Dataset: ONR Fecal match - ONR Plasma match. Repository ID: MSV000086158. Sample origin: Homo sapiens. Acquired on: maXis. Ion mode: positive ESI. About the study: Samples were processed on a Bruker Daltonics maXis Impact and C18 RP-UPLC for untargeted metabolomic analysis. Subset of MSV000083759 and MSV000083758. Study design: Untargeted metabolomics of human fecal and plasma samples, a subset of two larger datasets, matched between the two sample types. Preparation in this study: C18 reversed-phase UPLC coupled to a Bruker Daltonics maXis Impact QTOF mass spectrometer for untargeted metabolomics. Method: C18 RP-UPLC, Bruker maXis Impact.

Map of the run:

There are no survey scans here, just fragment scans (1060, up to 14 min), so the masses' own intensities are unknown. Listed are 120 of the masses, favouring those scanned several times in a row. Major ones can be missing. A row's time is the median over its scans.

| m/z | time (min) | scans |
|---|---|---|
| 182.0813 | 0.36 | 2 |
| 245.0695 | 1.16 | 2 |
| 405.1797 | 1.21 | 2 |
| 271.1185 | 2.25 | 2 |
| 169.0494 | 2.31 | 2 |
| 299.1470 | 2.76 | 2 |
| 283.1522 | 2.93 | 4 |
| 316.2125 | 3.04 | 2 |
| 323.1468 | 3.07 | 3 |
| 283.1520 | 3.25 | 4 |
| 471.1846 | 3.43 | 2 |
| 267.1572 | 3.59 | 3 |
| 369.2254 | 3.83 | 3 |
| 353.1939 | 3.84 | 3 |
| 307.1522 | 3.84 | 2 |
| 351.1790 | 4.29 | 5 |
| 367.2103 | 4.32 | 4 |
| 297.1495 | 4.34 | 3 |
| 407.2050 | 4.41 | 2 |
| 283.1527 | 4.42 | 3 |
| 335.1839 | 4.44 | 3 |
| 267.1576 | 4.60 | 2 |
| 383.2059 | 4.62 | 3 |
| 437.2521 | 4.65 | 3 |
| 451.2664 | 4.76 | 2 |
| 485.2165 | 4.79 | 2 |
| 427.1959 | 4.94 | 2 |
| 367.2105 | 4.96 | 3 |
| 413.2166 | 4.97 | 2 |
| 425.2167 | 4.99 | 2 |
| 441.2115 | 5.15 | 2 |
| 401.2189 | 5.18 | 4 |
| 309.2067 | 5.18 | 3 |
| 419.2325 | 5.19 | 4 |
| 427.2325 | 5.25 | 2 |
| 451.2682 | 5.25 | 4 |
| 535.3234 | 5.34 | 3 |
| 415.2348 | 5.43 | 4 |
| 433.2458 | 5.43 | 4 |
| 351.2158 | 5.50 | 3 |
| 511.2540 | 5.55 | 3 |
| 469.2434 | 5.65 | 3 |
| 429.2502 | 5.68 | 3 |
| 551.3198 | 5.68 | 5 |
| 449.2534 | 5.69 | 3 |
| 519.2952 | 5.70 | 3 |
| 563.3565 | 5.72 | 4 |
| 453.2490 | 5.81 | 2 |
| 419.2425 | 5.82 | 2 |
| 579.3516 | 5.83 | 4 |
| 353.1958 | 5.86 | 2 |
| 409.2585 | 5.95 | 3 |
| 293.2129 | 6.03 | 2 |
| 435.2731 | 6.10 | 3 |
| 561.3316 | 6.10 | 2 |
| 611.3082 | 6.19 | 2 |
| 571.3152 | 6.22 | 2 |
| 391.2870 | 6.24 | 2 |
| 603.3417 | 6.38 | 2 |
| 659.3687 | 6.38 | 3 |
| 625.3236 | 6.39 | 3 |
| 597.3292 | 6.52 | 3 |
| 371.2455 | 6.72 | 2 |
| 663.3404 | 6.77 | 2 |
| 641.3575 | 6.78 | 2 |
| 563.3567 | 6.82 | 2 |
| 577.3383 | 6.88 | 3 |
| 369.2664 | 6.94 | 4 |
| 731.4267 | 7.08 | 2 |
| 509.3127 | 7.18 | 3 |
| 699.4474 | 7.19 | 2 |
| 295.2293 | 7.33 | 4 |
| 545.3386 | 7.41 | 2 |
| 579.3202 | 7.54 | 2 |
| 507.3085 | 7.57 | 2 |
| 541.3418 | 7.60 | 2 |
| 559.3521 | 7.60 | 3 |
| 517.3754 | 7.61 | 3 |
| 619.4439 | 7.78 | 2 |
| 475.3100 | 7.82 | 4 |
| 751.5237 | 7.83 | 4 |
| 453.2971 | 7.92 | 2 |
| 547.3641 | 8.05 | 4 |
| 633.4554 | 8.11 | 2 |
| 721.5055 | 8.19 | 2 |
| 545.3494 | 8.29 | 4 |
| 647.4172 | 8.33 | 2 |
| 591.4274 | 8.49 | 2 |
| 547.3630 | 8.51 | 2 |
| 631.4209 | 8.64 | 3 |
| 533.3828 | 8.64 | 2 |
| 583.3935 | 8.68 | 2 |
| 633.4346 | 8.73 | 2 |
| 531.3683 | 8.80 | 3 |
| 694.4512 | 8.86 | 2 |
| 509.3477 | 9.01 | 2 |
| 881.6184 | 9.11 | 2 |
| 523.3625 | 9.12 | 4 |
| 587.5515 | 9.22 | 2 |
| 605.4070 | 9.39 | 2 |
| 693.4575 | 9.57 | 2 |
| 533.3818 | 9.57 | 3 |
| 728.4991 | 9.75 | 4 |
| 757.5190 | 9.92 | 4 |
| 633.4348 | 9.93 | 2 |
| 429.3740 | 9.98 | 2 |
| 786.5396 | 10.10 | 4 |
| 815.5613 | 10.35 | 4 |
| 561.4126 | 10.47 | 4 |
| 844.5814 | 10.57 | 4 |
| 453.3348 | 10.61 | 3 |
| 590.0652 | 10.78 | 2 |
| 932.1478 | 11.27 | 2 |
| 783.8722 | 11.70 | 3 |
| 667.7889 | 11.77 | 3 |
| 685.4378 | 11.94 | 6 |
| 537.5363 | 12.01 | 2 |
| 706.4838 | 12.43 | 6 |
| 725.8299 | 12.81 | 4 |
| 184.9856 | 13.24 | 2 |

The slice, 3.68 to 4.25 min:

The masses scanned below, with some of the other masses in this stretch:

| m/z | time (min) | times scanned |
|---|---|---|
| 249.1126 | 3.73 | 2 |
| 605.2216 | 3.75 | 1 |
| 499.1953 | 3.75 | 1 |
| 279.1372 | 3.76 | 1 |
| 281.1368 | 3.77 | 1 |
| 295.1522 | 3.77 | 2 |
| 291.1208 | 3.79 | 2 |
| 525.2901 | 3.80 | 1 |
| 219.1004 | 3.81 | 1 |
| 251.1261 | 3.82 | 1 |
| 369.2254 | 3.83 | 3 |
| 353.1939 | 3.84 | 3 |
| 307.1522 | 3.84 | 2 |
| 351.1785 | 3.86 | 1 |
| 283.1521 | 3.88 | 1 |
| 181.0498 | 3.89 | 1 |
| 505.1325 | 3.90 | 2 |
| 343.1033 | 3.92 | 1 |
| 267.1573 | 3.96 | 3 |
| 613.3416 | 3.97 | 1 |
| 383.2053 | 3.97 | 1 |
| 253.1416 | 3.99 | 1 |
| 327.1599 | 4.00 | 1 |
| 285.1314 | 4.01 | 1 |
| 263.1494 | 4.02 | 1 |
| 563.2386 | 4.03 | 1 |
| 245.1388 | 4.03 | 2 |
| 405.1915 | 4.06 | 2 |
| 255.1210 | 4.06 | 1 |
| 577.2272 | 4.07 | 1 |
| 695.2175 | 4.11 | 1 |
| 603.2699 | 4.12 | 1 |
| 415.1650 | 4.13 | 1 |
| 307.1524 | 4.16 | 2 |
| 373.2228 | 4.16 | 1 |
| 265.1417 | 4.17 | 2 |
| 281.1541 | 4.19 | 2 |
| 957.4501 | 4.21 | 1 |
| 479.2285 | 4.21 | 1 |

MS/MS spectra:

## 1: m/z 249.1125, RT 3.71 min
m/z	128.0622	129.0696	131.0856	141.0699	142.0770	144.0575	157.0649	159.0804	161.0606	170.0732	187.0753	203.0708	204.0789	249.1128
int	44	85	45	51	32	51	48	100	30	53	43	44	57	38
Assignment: Composition C14H17O4+; not identified further. (p = 1.00).
Peak assignments:
129.0696 C10H9+
131.0856 C10H11+
141.0699 C11H9+
157.0649 C11H9O+ (C3H8O3 lost)
159.0804 C11H11O+ (C3H6O3 lost)
161.0606 C10H9O2+ (C4H8O2 lost)
187.0753 C12H11O2+ (C2H6O2 lost)
203.0708 C12H11O3+ (C2H6O lost)
249.1128 C14H17O4+ (precursor)

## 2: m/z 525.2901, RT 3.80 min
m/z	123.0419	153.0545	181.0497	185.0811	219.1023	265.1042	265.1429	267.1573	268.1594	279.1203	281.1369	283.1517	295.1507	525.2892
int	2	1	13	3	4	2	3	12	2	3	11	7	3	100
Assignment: [M+Na]+ of C22H46O12, probably undecaethylene glycol, OCCOCCOCCOCCOCCOCCOCCOCCOCCOCCOCCO. (p = 0.84) Class: Organooxygen compounds. This ion alone may not settle the call.

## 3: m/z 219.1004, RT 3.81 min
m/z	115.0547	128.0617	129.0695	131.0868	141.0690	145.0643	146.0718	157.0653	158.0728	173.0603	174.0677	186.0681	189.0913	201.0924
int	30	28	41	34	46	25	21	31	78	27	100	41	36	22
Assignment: Composition C13H15O3+; not identified further. (p = 1.00).
Peak assignments:
115.0547 C9H7+
129.0695 C10H9+ (C3H6O3 lost)
131.0868 C10H11+ (C3H4O3 lost)
141.0690 C11H9+ (C2H6O3 lost)
145.0643 C10H9O+ (C3H6O2 lost)
157.0653 C11H9O+ (C2H6O2 lost)
173.0603 C11H9O2+ (C2H6O lost)
189.0913 C12H13O2+ (CH2O lost)
201.0924 C13H13O2+ (H2O lost)
Ranked candidates for C13H16O4 [M+H-H2O]+:
COc1cc(C2OCC3COCC32)ccc1O, p=0.23
COc1ccc(C2OCC3COCC32)cc1O, p=0.09
COc1cc(C23COCC2COC3)ccc1O, p=0.04
something else, p=0.64

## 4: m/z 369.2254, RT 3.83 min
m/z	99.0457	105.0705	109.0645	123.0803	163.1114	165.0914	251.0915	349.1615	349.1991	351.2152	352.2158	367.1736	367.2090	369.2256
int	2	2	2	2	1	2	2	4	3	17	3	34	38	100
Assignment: Ion C18H34NaO6+, likely [M+Na]+ of C18H34O6; structure open.

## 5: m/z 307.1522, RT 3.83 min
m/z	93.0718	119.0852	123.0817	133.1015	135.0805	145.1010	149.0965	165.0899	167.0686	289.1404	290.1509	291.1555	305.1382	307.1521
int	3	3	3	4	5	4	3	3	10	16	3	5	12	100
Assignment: Best ion formula, uncertain: C15H24NaO5+. This scan alone may not settle the call. (p = 0.62).
Peak assignments:
93.0718 C7H9+
123.0817 C8H11O+
133.1015 C10H13+
135.0805 C9H11O+
149.0965 C10H13O+
167.0686 C7H12NaO3+
289.1404 C15H22NaO4+ (H2O lost)
307.1521 C15H24NaO5+ (precursor)

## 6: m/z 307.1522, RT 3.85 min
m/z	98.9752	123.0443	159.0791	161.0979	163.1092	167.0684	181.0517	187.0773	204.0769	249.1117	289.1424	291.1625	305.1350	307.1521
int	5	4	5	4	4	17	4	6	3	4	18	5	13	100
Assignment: Best ion formula, uncertain: C15H24NaO5+. This scan alone may not settle the call. (p = 0.58).
Peak assignments:
123.0443 C7H7O2+
161.0979 C11H13O+
163.1092 C9H16NaO+
167.0684 C7H12NaO3+
181.0517 C9H9O4+
187.0773 C12H11O2+
289.1424 C15H22NaO4+ (H2O lost)
307.1521 C15H24NaO5+ (precursor)

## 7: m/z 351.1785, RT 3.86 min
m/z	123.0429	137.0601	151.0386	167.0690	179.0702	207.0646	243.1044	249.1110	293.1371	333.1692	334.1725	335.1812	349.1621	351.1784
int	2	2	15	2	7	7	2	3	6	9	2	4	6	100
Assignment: Best ion formula, uncertain: C17H28NaO6+. The call may need more than this one scan. (p = 0.68).
Peak assignments:
137.0601 C8H9O2+
207.0646 C9H12NaO4+
333.1692 C17H26NaO5+ (H2O lost)
351.1784 C17H28NaO6+ (precursor)

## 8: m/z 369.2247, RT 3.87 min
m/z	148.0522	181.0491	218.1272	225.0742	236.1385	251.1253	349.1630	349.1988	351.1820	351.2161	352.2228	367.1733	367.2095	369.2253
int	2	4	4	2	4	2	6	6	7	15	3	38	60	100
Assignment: Ion C18H34NaO6+, likely [M+Na]+ of C18H34O6; structure open.

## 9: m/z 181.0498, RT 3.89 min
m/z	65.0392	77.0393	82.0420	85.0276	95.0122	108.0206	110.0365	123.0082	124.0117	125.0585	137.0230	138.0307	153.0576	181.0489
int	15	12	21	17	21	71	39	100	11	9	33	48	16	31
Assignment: Composition C9H9O4+; not identified further. (p = 1.00). Class: Benzene and substituted derivatives.
Peak assignments:
65.0392 C5H5+
77.0393 C6H5+
85.0276 C4H5O2+ (C5H4O2 lost)
95.0122 C5H3O2+ (C4H6O2 lost)
125.0585 C7H9O2+ (C2O2 lost)
137.0230 C7H5O3+ (C2H4O lost)
181.0489 C9H9O4+ (precursor)

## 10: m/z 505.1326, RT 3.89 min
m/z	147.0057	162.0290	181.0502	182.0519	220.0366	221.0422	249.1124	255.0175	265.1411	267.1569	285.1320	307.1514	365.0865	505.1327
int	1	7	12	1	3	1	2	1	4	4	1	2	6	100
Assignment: Ion C22H26NaO12+, likely [M+Na]+ of C22H26O12; structure open. (p = 0.96). Class: Tannins.
Peak assignments:
147.0057 C6H4NaO3+
181.0502 C9H9O4+
255.0175 C10H7O8+
505.1327 C22H26NaO12+ (precursor)
Ranked candidates for C22H26O12 [M+Na]+:
COc1cc(OC2OC(COC(=O)c3cc(OC)c(O)c(OC)c3)C(O)C(O)C2O)ccc1O, p=0.24
4-Hydroxy-2-methoxyphenol 1-O-(6-O-syringoyl)glucoside, COc1cc(O)ccc1OC1OC(COC(=O)c2cc(OC)c(O)c(OC)c2)C(O)C(O)C1O, p=0.22
something else, p=0.54

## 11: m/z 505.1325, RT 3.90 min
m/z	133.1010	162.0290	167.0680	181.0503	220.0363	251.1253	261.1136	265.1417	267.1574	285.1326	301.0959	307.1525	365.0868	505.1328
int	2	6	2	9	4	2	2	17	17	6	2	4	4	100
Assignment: Best ion formula, uncertain: C22H26NaO12+.

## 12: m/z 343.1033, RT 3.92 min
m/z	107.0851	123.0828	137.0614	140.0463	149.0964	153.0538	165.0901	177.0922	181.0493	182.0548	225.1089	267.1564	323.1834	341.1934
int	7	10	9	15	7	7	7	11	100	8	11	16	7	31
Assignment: Composition C15H19O9+; not identified further. This scan alone may not settle the call. (p = 0.91).
Peak assignments:
107.0851 C8H11+
137.0614 C8H9O2+
149.0964 C10H13O+
153.0538 C8H9O3+
165.0901 C10H13O2+
177.0922 C11H13O2+
181.0493 C9H9O4+
Ranked candidates for C15H20O10 [M+H-H2O]+:
COc1cc(C(=O)OCC2OC(O)C(O)C(O)C2O)cc(OC)c1O, p=0.25
Benzoic acid + 1O, 2MeO, O-Hex, COc1cc(C(=O)OC2OC(CO)C(O)C(O)C2O)cc(OC)c1O, p=0.05
something else, p=0.70

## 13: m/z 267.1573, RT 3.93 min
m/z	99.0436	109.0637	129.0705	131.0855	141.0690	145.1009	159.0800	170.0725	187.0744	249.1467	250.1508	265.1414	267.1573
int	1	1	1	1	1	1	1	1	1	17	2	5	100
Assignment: [M+Na]+ of C13H24O4; a weak lead is Brassylic acid, O=C(O)CCCCCCCCCCCC(=O)O or something close to it. (p = 0.54).
Peak assignments:
249.1467 C13H22NaO3+ (H2O lost)
267.1573 C13H24NaO4+ (precursor)
Ranked candidates for C13H24O4 [M+Na]+:
Brassylic acid, O=C(O)CCCCCCCCCCCC(=O)O, p=0.40
7-Megastigmene-3,5,6,9-tetraol, CC(O)C=CC1(O)C(C)(C)CC(O)CC1(C)O, p=0.03
something else, p=0.57

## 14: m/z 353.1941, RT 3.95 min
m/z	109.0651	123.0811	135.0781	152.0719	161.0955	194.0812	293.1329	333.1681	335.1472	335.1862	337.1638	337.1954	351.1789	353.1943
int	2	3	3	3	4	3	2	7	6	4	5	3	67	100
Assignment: Best ion formula, uncertain: C17H30NaO6+. The call may need more than this one scan.

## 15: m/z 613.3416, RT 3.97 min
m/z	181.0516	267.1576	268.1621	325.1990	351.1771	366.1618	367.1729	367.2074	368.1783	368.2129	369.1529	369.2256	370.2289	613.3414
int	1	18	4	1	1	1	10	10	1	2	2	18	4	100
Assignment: Best ion formula, uncertain: C26H54NaO14+. This ion alone may not settle the call.

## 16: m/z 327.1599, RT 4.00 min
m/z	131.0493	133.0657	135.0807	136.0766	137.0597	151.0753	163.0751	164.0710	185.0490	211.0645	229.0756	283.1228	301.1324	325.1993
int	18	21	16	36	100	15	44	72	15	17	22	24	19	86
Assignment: Composition C20H23O4+; not identified further. Much of the strong signal is not assigned to this ion.

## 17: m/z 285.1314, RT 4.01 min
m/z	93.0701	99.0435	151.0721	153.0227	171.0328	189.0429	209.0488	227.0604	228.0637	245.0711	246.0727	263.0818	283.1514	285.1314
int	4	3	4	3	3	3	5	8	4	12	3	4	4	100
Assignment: Composition C12H22NaO6+; not identified further. This ion alone may not settle the call. (p = 0.98).
Peak assignments:
93.0701 C7H9+
151.0721 C7H12NaO2+
285.1314 C12H22NaO6+ (precursor)

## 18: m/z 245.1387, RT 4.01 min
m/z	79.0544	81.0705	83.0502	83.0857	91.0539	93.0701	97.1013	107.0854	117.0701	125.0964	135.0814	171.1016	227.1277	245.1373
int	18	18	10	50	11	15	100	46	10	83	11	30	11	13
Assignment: Composition C12H21O5+; not identified further. (p = 0.99).
Peak assignments:
79.0544 C6H7+
81.0705 C6H9+
83.0502 C5H7O+
83.0857 C6H11+
91.0539 C7H7+
93.0701 C7H9+
97.1013 C7H13+
107.0854 C8H11+
117.0701 C9H9+
125.0964 C8H13O+
135.0814 C9H11O+
171.1016 C9H15O3+ (C3H6O2 lost)
227.1277 C12H19O4+ (H2O lost)
245.1373 C12H21O5+ (precursor)

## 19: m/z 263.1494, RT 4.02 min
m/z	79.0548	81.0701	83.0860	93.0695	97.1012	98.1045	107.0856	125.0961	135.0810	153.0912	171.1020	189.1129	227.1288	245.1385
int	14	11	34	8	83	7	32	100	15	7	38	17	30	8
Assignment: Likely the lipid MG 9:1;O2 (C12H22O6, [M+H]+). (p = 0.76).
Peak assignments:
79.0548 C6H7+
81.0701 C6H9+
83.0860 C6H11+
93.0695 C7H9+
97.1012 C7H13+
107.0856 C8H11+
125.0961 C8H13O+
135.0810 C9H11O+
153.0912 C9H13O2+
171.1020 C9H15O3+ (C3H8O3 lost)
189.1129 C9H17O4+ (C3H6O2 lost)
227.1288 C12H19O4+ (2 H2O lost)
245.1385 C12H21O5+ (H2O lost)

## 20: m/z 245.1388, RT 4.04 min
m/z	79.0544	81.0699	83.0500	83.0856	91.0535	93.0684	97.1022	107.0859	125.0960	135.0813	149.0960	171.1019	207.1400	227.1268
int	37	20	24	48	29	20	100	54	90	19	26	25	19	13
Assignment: Comes out with scan 19, and together they fit one molecule, C12H22O6, as [M+H]+ there and [M+H-H2O]+ here. The ion is then C12H21O5+.
Peak assignments:
79.0544 C6H7+
81.0699 C6H9+
83.0500 C5H7O+
83.0856 C6H11+
91.0535 C7H7+
93.0684 C7H9+
97.1022 C7H13+
107.0859 C8H11+
125.0960 C8H13O+
135.0813 C9H11O+
149.0960 C10H13O+
171.1019 C9H15O3+ (C3H6O2 lost)
227.1268 C12H19O4+ (H2O lost)

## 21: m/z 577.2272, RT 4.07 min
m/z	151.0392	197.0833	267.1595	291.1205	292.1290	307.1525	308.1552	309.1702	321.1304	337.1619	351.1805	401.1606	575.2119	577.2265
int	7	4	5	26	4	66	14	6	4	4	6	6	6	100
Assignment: Ion C27H38NaO12+, likely [M+Na]+ of C27H38O12; structure open. (p = 0.92).
Peak assignments:
151.0392 C8H7O3+
197.0833 C10H13O4+
321.1304 C15H22NaO6+
577.2265 C27H38NaO12+ (precursor)
Ranked candidates for C27H38O12 [M+Na]+:
Ssioriside, COc1cc(CC(CO)C(COC2OCC(O)C(O)C2O)Cc2cc(OC)c(O)c(OC)c2)cc(OC)c1O, p=0.16
something else, p=0.84

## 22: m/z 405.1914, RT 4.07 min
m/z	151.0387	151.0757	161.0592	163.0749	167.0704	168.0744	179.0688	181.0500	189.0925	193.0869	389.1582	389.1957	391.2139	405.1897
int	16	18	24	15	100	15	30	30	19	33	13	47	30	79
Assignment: Best ion formula, uncertain: C22H29O7+. (p = 0.90).
Peak assignments:
151.0387 C8H7O3+
151.0757 C9H11O2+
161.0592 C10H9O2+
163.0749 C10H11O2+
167.0704 C9H11O3+
179.0688 C10H11O3+
181.0500 C9H9O4+
189.0925 C12H13O2+
193.0869 C11H13O3+
389.1582 C21H25O7+ (CH4 lost)
405.1897 C22H29O7+ (precursor)

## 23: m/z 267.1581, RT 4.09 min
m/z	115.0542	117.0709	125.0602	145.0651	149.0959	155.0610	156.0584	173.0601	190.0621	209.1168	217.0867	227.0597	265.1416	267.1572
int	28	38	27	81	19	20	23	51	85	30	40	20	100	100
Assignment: Best ion formula, uncertain: C13H24NaO4+. This scan alone may not settle the call.

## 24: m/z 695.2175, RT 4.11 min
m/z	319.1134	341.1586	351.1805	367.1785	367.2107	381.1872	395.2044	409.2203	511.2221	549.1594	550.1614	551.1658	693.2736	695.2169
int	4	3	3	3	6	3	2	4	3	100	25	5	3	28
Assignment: Best ion formula, uncertain: C30H40NaO17+. (p = 0.51).
Peak assignments:
549.1594 C24H30NaO13+
695.2169 C30H40NaO17+ (precursor)

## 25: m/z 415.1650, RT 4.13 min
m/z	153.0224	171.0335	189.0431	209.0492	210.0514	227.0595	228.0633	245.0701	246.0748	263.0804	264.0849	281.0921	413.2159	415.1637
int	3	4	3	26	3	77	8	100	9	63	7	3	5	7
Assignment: Likely calcium adduct ion: CaC18H31O8+. This scan alone may not settle the call. (p = 0.61)

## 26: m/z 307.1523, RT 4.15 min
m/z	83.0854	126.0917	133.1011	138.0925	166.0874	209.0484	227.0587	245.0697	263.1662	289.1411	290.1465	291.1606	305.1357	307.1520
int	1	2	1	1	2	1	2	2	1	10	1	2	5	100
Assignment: Ion C15H24NaO5+, likely [M+Na]+ of C15H24O5; structure open.

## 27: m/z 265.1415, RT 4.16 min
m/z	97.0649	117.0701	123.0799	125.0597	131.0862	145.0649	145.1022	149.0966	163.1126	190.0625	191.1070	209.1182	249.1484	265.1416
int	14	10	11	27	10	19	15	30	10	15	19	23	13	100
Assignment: Ion C13H22NaO4+, likely [M+Na]+ of C13H22O4; structure open. (p = 0.88).
Peak assignments:
97.0649 C6H9O+
117.0701 C9H9+
131.0862 C10H11+
145.0649 C10H9O+
145.1022 C11H13+
149.0966 C10H13O+
163.1126 C11H15O+
209.1182 C12H17O3+
265.1416 C13H22NaO4+ (precursor)

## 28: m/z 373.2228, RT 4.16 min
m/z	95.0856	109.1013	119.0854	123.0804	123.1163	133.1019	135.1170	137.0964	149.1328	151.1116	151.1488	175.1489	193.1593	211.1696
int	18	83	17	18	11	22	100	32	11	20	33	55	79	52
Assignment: Ion C19H33O7+, likely [M+H]+ of C19H32O7; structure open. (p = 0.97). Class: Fatty Acyls.
Peak assignments:
95.0856 C7H11+
109.1013 C8H13+
119.0854 C9H11+
123.0804 C8H11O+
123.1163 C9H15+
133.1019 C10H13+
135.1170 C10H15+
137.0964 C9H13O+
149.1328 C11H17+
151.1116 C10H15O+
151.1488 C11H19+
175.1489 C13H19+
193.1593 C13H21O+
211.1696 C13H23O2+
Ranked candidates for C19H32O7 [M+H]+:
CC1=CC(=O)CC(C)(C)C1CCC(C)OC1OC(CO)C(O)C(O)C1O, p=0.12
something else, p=0.88

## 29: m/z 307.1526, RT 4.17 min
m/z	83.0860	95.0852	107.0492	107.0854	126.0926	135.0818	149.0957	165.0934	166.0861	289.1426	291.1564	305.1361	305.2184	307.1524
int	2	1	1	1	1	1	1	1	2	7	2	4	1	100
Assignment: Ion C15H24NaO5+, likely [M+Na]+ of C15H24O5; structure open. This scan alone may not settle the call. (p = 0.85).
Peak assignments:
83.0860 C6H11+
107.0492 C7H7O+
135.0818 C9H11O+
165.0934 C10H13O2+
289.1426 C15H22NaO4+ (H2O lost)
307.1524 C15H24NaO5+ (precursor)

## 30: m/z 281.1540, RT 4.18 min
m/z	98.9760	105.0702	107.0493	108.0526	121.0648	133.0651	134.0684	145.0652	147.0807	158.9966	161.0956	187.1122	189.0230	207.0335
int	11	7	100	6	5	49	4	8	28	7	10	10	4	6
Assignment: Composition C19H21O2+; not identified further. (p = 0.99).
Peak assignments:
105.0702 C8H9+
107.0493 C7H7O+
121.0648 C8H9O+
133.0651 C9H9O+
145.0652 C10H9O+
147.0807 C10H11O+
161.0956 C11H13O+
187.1122 C13H15O+ (C6H6O lost)
Ranked candidates:
4-[7-(4-hydroxyphenyl)hepta-1,6-dienyl]phenol, Oc1ccc(C=CCCCC=Cc2ccc(O)cc2)cc1 as [M+H]+, p=0.07
1,7-bis(4-hydroxyphenyl)-(6E)-6-hepten-3-ol, Oc1ccc(C=CCCC(O)CCc2ccc(O)cc2)cc1 as [M+H-H2O]+, p=0.05
something else, p=0.88

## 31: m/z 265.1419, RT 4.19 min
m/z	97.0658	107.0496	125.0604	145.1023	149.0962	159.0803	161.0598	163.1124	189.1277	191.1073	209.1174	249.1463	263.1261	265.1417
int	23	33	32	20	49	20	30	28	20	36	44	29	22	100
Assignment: Ion C13H22NaO4+, likely [M+Na]+ of C13H22O4; structure open. This scan alone may not settle the call. (p = 0.84).
Peak assignments:
97.0658 C6H9O+
107.0496 C7H7O+
125.0604 C7H9O2+
145.1023 C11H13+
149.0962 C10H13O+
163.1124 C11H15O+
191.1073 C12H15O2+
265.1417 C13H22NaO4+ (precursor)

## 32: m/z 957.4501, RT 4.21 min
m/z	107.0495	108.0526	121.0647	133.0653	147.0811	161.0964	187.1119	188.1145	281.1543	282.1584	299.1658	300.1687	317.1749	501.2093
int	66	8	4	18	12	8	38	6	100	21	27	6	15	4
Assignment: Composition C50H69O18+; not identified further. (p = 0.93).
Peak assignments:
107.0495 C7H7O+
121.0647 C8H9O+
133.0653 C9H9O+
147.0811 C10H11O+
161.0964 C11H13O+
187.1119 C13H15O+
281.1543 C19H21O2+
299.1658 C19H23O3+
317.1749 C19H25O4+

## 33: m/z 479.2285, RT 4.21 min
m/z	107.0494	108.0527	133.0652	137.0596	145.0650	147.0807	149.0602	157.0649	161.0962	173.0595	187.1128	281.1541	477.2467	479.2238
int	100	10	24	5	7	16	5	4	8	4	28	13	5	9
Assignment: [M+H]+ of C25H34O9; a weak lead is OCC1OC(OC(CCc2ccc(O)cc2)CC(O)CCc2ccc(O)cc2)C(O)C(O)C1O or something close to it. (p = 0.59).
Peak assignments:
107.0494 C7H7O+
133.0652 C9H9O+
137.0596 C8H9O2+
145.0650 C10H9O+
147.0807 C10H11O+
149.0602 C9H9O2+
161.0962 C11H13O+
173.0595 C11H9O2+
187.1128 C13H15O+
281.1541 C19H21O2+
479.2238 C25H35O9+ (precursor)

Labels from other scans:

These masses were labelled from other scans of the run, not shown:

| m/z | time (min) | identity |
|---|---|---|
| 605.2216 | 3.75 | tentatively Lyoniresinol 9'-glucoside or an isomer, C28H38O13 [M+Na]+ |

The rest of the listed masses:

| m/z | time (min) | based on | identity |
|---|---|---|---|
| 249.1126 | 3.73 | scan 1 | C14H17O4+ |
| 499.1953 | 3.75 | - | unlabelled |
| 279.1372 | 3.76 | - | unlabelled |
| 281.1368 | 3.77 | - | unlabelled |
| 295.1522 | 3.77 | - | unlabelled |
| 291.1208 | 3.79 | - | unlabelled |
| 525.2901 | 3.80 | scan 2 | likely undecaethylene glycol, C22H46O12 [M+Na]+, usually a lab contaminant |
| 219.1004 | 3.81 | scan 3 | C13H15O3+ |
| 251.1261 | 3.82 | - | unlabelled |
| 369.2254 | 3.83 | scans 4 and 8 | probably C18H34O6 [M+Na]+ |
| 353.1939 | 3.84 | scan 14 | tentatively C17H30NaO6+ |
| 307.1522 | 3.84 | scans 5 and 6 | tentatively C15H24NaO5+ |
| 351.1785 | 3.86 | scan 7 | tentatively C17H28NaO6+ |
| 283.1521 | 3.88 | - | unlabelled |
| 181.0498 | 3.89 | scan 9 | C9H9O4+ |
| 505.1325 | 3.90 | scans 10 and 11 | probably C22H26O12 [M+Na]+ |
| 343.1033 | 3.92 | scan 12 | probably C15H19O9+ |
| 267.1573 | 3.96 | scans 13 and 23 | tentatively Brassylic acid or an isomer, C13H24O4 [M+Na]+, usually a lab contaminant |
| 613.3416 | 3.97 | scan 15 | tentatively C26H54NaO14+ |
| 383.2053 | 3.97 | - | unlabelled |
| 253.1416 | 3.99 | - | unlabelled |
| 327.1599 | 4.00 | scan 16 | probably C20H23O4+ (the spectrum may be mixed) |
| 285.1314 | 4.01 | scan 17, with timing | probably [M+Na]+ of the molecule that gives 263.1494 (likely MG 9:1;O2) |
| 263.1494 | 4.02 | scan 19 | likely MG 9:1;O2, C12H22O6 [M+H]+ |
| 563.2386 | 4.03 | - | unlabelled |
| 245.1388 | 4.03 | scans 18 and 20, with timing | probably [M+H-H2O]+ of the molecule that gives 263.1494 (likely MG 9:1;O2) |
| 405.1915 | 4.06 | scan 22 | tentatively C22H29O7+ |
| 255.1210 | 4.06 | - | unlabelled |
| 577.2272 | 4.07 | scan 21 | probably C27H38O12 [M+Na]+ |
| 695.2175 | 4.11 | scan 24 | tentatively C30H40NaO17+ |
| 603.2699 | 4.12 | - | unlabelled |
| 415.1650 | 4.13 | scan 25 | probably a calcium adduct ion |
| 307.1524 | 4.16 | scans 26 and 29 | probably C15H24O5 [M+Na]+ |
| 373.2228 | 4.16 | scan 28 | probably C19H32O7 [M+H]+ |
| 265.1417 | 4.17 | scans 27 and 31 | probably C13H22O4 [M+Na]+ |
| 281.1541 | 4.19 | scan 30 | C19H21O2+ |
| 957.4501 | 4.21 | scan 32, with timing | probably [2M+H]+ of the molecule that gives 479.2285 (C25H34O9) |
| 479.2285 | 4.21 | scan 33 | tentatively OCC1OC(OC(CCc2ccc(O)cc2)CC(O)CCc2ccc(O)cc2)C(O)C(O)C1O or an isomer, C25H34O9 [M+H]+ |

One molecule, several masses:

- At 4.02 min, 3 masses probably come from one molecule, likely MG 9:1;O2 (C12H22O6): 263.1494 [M+H]+, 285.1314 [M+Na]+ and 245.1388 [M+H-H2O]+.
- At 4.21 min, 2 masses probably come from one molecule, tentatively OCC1OC(OC(CCc2ccc(O)cc2)CC(O)CCc2ccc(O)cc2)C(O)C(O)C1O or an isomer (C25H34O9): 479.2285 [M+H]+ and 957.4501 [2M+H]+.